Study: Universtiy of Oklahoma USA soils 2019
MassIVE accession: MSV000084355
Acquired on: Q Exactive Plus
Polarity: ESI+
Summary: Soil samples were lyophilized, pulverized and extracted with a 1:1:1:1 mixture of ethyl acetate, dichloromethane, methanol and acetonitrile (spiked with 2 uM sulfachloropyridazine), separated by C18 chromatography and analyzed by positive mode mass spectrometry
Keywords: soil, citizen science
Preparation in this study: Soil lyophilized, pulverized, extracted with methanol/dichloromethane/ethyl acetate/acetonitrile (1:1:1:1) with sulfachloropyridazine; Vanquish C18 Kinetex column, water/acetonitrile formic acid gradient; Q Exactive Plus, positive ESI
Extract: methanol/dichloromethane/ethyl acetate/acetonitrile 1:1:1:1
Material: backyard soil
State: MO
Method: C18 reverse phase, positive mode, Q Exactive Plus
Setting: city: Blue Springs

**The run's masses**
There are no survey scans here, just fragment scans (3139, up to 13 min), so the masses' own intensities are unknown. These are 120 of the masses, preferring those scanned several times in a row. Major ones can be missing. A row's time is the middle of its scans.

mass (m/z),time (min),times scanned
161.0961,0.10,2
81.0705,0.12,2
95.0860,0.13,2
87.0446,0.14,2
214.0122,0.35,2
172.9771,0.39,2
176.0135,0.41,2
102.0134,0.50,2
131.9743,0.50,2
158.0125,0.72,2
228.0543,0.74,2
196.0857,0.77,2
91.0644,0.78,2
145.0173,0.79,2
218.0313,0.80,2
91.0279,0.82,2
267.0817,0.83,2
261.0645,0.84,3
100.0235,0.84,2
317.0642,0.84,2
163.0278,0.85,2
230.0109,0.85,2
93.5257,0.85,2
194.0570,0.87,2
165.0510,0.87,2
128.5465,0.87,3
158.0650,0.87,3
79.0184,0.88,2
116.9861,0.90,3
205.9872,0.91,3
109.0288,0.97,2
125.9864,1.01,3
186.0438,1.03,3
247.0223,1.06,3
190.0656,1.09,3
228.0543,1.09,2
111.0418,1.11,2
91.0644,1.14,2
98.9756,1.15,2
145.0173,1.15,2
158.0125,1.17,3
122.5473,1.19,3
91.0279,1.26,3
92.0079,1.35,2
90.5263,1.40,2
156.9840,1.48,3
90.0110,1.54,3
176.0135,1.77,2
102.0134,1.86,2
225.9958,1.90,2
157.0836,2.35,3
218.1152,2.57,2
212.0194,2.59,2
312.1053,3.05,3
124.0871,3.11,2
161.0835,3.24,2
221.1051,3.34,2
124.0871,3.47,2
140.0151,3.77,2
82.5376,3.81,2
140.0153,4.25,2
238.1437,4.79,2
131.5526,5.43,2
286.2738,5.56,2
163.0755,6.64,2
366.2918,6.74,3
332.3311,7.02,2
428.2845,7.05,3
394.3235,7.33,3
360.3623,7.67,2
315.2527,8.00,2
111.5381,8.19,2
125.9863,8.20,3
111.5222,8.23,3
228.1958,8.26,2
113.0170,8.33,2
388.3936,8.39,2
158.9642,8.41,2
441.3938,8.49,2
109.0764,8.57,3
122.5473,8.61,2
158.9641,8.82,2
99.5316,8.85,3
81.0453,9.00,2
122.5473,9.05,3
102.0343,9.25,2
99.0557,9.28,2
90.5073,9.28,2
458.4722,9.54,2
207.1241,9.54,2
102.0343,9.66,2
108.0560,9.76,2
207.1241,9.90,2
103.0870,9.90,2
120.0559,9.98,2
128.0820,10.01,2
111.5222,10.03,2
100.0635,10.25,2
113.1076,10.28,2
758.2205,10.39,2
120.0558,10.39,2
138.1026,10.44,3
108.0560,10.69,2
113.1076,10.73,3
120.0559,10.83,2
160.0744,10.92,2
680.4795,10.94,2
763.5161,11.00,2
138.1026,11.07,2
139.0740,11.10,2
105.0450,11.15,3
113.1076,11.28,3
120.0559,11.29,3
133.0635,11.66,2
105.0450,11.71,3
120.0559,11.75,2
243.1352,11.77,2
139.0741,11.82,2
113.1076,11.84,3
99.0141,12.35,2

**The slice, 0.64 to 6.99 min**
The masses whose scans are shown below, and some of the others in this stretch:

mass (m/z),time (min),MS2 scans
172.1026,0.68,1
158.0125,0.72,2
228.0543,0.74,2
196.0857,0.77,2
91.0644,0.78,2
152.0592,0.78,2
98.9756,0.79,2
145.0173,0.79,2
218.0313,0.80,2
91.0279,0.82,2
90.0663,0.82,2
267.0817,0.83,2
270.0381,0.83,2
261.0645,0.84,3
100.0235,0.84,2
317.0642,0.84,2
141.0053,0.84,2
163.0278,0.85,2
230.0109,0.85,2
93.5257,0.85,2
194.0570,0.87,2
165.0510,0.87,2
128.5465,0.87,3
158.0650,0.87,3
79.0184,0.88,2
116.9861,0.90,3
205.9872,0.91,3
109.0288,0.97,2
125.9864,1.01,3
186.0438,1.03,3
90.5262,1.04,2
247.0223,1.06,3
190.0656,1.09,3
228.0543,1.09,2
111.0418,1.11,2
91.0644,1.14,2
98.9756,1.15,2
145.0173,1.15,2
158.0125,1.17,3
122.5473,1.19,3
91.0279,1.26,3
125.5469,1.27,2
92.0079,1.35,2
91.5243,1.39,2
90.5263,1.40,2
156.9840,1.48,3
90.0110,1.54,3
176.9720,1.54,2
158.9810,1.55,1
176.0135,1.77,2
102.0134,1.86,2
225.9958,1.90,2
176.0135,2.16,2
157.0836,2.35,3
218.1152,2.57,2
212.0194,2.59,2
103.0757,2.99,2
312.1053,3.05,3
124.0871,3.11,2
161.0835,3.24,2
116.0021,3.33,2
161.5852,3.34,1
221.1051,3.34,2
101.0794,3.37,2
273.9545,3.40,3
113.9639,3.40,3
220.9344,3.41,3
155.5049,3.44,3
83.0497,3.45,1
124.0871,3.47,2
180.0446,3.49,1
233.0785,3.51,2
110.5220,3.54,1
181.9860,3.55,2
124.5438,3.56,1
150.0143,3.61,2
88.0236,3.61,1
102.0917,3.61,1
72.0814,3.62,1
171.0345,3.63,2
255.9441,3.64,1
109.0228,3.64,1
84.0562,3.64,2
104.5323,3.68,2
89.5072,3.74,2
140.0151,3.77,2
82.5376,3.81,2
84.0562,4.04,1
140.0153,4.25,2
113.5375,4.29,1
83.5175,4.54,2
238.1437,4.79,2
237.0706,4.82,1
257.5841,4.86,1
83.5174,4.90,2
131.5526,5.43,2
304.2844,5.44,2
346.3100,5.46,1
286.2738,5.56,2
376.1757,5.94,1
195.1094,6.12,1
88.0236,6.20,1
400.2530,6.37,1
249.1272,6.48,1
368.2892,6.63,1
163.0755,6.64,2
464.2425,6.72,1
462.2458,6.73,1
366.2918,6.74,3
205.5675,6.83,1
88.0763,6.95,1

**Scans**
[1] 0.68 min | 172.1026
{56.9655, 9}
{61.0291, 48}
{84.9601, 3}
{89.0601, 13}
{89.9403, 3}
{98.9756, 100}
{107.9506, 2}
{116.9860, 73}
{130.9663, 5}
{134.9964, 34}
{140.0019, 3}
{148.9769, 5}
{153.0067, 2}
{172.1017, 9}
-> Unknown.

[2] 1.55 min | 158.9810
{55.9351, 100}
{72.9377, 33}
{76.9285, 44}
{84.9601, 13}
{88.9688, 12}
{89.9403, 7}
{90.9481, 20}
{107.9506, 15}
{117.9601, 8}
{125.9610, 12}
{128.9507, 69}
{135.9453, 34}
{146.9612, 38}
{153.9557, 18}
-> Likely inorganic or metal-containing ion.

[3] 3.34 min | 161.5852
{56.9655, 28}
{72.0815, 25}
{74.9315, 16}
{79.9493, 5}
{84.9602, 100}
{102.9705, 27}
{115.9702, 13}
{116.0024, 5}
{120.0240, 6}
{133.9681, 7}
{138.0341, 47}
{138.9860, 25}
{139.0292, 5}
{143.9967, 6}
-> Likely inorganic or metal-containing ion.

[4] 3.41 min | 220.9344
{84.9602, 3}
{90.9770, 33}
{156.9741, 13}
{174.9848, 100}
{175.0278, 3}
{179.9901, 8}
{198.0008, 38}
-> Likely inorganic or metal-containing ion.

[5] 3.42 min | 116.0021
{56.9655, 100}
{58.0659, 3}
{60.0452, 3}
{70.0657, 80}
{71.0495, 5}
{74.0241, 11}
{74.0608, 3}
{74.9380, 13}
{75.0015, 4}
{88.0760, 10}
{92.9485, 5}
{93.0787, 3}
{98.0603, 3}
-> Not annotated.

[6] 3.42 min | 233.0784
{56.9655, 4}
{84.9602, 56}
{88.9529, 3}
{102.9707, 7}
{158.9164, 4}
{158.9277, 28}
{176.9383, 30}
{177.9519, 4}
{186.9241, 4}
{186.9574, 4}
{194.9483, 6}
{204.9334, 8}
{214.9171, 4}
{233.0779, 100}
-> Likely inorganic or metal-containing ion.

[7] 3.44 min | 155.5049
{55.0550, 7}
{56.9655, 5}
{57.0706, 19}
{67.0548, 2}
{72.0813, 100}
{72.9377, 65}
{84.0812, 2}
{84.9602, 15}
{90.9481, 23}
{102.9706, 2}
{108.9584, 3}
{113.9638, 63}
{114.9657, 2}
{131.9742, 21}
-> Likely inorganic or metal-containing ion. This scan alone may not settle the call.

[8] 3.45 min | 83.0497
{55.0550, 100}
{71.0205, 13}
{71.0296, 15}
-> Likely formula C5H6O ([M+H]+, ion C5H7O+). This scan alone may not settle the call.

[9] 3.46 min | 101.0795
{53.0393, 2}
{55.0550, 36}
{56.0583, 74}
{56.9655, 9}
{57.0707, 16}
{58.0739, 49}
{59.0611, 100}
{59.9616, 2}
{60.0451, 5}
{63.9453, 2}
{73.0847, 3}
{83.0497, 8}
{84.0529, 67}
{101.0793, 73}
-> Ion formula probably C5H10NO+. The selected precursor is its M+1 isotope peak.

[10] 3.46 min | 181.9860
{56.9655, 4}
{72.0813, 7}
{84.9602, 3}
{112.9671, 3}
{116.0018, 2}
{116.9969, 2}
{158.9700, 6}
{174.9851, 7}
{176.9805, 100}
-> Likely inorganic or metal-containing ion.

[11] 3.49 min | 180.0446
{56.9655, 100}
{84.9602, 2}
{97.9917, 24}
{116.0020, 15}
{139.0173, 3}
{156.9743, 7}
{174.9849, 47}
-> Reads as calcium adduct ion (CaC6H10N3O+).

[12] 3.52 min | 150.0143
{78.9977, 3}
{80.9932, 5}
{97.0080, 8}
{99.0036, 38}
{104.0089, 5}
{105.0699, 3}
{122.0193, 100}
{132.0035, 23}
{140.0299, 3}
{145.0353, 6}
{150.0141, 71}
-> Mass differences fit H2O to 132.0035, CO to 122.0193.

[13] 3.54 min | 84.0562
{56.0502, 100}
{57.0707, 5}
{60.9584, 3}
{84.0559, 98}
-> Likely formula C3H5N3 ([M+H]+, ion C3H6N3+).

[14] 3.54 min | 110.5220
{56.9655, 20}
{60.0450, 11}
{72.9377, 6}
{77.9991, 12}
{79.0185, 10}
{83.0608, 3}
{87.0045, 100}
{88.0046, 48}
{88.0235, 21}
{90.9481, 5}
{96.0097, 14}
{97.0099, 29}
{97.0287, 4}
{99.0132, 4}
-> Unassigned.

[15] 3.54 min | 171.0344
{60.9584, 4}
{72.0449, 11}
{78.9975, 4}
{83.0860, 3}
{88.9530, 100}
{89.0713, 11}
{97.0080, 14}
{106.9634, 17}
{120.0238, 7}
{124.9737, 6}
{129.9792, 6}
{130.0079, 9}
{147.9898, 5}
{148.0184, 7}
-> No annotation.

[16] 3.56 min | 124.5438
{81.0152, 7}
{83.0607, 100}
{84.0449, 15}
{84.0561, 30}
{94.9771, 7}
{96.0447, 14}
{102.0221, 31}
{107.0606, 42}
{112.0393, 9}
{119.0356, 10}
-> Not annotated.

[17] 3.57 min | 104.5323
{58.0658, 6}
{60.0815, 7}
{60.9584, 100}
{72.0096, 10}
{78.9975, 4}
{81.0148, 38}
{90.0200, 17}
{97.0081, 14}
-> Not annotated.

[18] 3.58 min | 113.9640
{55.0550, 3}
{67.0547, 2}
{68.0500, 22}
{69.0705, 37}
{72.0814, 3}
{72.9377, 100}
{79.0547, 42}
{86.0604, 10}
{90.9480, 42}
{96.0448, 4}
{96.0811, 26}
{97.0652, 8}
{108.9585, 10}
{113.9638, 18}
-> Reads as iron adduct ion (FeC2H4NO+).

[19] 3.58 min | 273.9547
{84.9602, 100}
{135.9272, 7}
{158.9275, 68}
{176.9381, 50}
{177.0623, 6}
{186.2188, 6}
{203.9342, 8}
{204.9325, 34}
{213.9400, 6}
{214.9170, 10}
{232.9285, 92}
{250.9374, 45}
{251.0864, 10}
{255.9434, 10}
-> Likely inorganic or metal-containing ion.

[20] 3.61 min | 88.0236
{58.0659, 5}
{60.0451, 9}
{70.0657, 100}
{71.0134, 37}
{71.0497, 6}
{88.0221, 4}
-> Unknown.

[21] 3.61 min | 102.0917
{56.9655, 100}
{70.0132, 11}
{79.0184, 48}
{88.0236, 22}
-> Ion formula probably C5H12NO+. Another ion of the same compound would help confirm this. Some main peaks are unassigned, so the spectrum may be mixed.

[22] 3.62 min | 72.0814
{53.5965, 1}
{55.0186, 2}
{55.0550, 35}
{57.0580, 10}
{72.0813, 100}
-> Ion formula probably C4H10N+.

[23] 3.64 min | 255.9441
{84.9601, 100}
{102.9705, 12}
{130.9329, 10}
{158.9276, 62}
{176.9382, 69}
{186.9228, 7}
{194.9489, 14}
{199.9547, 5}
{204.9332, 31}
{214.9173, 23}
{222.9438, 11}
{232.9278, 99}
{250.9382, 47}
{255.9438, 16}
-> Likely inorganic or metal-containing ion.

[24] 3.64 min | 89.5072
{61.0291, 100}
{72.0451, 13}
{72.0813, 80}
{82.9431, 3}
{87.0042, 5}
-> No confident match or formula.

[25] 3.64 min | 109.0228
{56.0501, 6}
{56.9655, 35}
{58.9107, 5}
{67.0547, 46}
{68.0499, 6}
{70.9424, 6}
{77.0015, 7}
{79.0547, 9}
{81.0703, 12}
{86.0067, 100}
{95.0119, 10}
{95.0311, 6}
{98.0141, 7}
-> Unknown.

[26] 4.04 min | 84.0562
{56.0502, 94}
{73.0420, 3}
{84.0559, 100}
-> Ion formula probably C3H6N3+. This scan alone may not settle the call.

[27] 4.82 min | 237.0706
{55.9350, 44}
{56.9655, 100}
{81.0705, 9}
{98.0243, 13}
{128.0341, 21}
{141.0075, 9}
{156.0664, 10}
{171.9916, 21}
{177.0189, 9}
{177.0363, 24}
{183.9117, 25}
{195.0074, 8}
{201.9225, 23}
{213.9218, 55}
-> By mass alone: 128.0341 C5H6NO3+, 98.0243 C4H4NO2+, 81.0705 C6H9+.

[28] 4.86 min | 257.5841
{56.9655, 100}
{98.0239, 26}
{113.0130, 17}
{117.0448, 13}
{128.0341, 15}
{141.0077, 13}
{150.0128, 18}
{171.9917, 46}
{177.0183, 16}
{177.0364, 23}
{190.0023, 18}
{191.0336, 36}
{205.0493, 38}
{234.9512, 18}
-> Unassigned.

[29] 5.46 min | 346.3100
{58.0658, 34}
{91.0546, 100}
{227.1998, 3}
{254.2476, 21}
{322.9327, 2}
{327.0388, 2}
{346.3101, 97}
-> Peaks explained: 254.2476 C16H32NO+, 91.0546 C7H7+, 58.0658 C3H8N+. Tentatively CC(=O)CCCCCCCCCCCC[N+](C)(C)Cc1ccccc1 or a related isomer (C23H40NO, [M]+).

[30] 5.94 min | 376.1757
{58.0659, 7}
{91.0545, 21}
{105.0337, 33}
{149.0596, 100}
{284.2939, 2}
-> Assigned product ions: 149.0596 C9H9O2+, 105.0337 C7H5O+, 91.0545 C7H7+. Likely Triethylene glycol dibenzoate, O=C(OCCOCCOCCOC(=O)c1ccccc1)c1ccccc1 (C20H22O6, [M+NH4]+).
Ranked candidates for C20H22O6 [M+NH4]+:
  Triethylene glycol dibenzoate, O=C(OCCOCCOCCOC(=O)c1ccccc1)c1ccccc1, p=83%
  none of these, p=17%

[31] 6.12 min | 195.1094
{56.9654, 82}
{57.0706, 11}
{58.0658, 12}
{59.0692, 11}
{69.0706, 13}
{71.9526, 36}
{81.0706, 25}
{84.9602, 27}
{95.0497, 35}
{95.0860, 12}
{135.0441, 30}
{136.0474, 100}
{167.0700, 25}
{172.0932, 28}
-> By mass alone: 95.0860 C7H11+, 81.0706 C6H9+, 69.0706 C5H9+, 58.0658 C3H8N+, 57.0706 C4H9+.

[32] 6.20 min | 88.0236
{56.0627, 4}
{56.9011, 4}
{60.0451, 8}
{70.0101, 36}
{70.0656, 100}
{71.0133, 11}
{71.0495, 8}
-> Unknown.

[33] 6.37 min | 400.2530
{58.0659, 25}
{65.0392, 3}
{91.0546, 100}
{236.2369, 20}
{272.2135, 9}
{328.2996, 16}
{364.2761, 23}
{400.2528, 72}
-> Ranked ion formulas (unconfirmed): C21H38NO4S+, score 0.16. Mass differences fit HCl to 364.2761. By mass alone: 91.0546 C7H7+, 58.0659 C3H8N+. Commonly read as 91.0546 (benzyl or tropylium), though other structures fit.

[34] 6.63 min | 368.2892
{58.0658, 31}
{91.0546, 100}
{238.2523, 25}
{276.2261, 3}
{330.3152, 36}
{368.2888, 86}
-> Ion formula probably C23H41ClN+. The selected precursor is its M+2 isotope peak.

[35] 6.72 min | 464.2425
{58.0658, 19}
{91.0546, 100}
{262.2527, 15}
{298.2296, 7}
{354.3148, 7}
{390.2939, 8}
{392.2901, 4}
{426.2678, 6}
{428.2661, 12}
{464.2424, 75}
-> Ranked ion formulas (unconfirmed): C28H34NO5+, score 0.60. If right, neutral C28H33NO5, [M+H]+. By mass alone: 91.0546 C7H7+, 58.0658 C3H8N+. Commonly read as 91.0546 (benzyl or tropylium), though other structures fit.

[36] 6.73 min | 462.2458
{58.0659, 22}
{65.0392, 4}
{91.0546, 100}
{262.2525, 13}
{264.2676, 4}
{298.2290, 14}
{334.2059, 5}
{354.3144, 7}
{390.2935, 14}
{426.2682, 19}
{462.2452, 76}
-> By mass alone: 91.0546 C7H7+, 58.0659 C3H8N+. Commonly read as 91.0546 (benzyl or tropylium), though other structures fit.

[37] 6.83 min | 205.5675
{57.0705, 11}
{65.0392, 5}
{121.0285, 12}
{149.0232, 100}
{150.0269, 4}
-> No annotation.

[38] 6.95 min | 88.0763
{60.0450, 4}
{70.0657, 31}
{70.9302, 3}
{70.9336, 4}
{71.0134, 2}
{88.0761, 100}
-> Likely formula C4H9NO ([M+H]+, ion C4H10NO+). This scan alone may not settle the call.
Ranked candidates for C4H9NO [M+H]+:
  2-(1-Aziridinyl)ethanol, OCCN1CC1, p=26%
  pyrrolidin-3-ol, OC1CCNC1, p=5%
  3-aminobutan-2-one, CC(=O)C(C)N, p=4%
  none of these, p=65%

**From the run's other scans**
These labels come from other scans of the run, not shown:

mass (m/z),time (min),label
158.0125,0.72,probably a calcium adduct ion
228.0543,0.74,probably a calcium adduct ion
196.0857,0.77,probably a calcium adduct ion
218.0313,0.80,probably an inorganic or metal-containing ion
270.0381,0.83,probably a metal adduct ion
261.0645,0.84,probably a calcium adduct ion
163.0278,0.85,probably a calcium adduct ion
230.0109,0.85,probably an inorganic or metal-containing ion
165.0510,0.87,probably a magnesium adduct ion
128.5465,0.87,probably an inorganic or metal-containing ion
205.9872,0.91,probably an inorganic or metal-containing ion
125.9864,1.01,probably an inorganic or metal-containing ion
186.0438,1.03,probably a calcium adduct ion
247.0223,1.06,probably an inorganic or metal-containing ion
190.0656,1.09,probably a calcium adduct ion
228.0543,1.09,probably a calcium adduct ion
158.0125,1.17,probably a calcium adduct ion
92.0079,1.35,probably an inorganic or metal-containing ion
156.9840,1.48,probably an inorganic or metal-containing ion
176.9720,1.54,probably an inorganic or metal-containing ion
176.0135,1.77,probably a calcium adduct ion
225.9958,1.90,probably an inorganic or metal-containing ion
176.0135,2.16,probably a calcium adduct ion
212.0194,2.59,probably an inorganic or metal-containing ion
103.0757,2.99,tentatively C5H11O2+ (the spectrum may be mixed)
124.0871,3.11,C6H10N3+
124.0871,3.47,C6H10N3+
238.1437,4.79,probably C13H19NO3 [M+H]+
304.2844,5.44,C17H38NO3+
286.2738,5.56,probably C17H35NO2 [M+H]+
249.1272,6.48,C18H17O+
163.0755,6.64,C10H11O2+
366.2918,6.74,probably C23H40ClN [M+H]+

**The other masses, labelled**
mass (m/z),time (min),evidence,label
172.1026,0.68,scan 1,unknown
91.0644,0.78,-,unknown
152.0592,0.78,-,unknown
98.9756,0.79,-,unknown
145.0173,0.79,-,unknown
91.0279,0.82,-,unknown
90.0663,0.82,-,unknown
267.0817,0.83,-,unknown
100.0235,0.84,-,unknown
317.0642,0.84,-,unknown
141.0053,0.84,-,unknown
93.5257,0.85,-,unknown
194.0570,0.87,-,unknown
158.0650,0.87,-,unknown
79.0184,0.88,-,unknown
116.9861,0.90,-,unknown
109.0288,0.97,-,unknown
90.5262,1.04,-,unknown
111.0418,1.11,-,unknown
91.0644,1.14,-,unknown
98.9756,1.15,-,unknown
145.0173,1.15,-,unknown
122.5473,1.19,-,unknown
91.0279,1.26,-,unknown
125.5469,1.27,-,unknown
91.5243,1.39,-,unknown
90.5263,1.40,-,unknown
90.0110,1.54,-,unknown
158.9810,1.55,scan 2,probably an inorganic or metal-containing ion
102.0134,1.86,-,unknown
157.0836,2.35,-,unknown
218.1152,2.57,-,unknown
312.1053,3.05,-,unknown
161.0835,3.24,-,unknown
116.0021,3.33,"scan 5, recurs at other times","unknown (perhaps background, or a peak's tail)"
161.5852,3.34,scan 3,probably an inorganic or metal-containing ion
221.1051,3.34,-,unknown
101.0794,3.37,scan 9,perhaps an isotope peak of C5H10NO+
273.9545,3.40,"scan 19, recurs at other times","probably an inorganic or metal-containing ion (perhaps background, or a peak's tail)"
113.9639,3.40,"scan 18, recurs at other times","probably an iron adduct ion (perhaps background, or a peak's tail)"
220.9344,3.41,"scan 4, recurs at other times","probably an inorganic or metal-containing ion (perhaps background, or a peak's tail)"
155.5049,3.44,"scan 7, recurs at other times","probably an inorganic or metal-containing ion (perhaps background, or a peak's tail)"
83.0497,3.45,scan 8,probably C5H6O [M+H]+
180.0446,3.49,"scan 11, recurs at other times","probably a calcium adduct ion (perhaps background, or a peak's tail)"
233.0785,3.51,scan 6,probably an inorganic or metal-containing ion
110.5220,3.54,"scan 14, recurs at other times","unknown (perhaps background, or a peak's tail)"
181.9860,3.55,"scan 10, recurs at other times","probably an inorganic or metal-containing ion (perhaps background, or a peak's tail)"
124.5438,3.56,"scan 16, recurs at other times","unknown (perhaps background, or a peak's tail)"
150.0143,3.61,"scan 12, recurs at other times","unknown (perhaps background, or a peak's tail)"
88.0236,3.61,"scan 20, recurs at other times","unknown (perhaps background, or a peak's tail)"
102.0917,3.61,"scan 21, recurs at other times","tentatively C5H12NO+ (the spectrum may be mixed) (perhaps background, or a peak's tail)"
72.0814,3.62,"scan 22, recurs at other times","tentatively C4H10N+ (perhaps background, or a peak's tail)"
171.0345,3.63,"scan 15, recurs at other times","unknown (perhaps background, or a peak's tail)"
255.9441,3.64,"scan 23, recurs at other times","probably an inorganic or metal-containing ion (perhaps background, or a peak's tail)"
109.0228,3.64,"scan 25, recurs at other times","unknown (perhaps background, or a peak's tail)"
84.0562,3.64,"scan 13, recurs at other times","probably C3H5N3 [M+H]+ (perhaps background, or a peak's tail)"
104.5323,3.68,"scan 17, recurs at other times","unknown (perhaps background, or a peak's tail)"
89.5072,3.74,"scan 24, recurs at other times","unknown (perhaps background, or a peak's tail)"
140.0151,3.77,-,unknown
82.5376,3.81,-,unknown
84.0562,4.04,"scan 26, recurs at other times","tentatively C3H6N3+ (perhaps background, or a peak's tail)"
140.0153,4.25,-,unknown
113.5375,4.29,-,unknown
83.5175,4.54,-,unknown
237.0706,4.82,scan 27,unknown
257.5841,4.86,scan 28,unknown
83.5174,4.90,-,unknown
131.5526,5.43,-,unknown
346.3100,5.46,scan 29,"tentatively CC(=O)CCCCCCCCCCCC[N+](C)(C)Cc1ccccc1 or an isomer, C23H40NO [M]+, usually a lab contaminant"
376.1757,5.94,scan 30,"likely Triethylene glycol dibenzoate, C20H22O6 [M+NH4]+, usually a lab contaminant"
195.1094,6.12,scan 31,unknown
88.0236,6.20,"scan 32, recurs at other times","unknown (perhaps background, or a peak's tail)"
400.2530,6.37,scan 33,unknown
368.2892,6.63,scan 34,perhaps an isotope peak of C23H41ClN+
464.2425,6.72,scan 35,unknown
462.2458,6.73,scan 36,unknown
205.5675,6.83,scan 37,unknown
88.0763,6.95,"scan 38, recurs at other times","probably C4H9NO [M+H]+ (perhaps background, or a peak's tail)"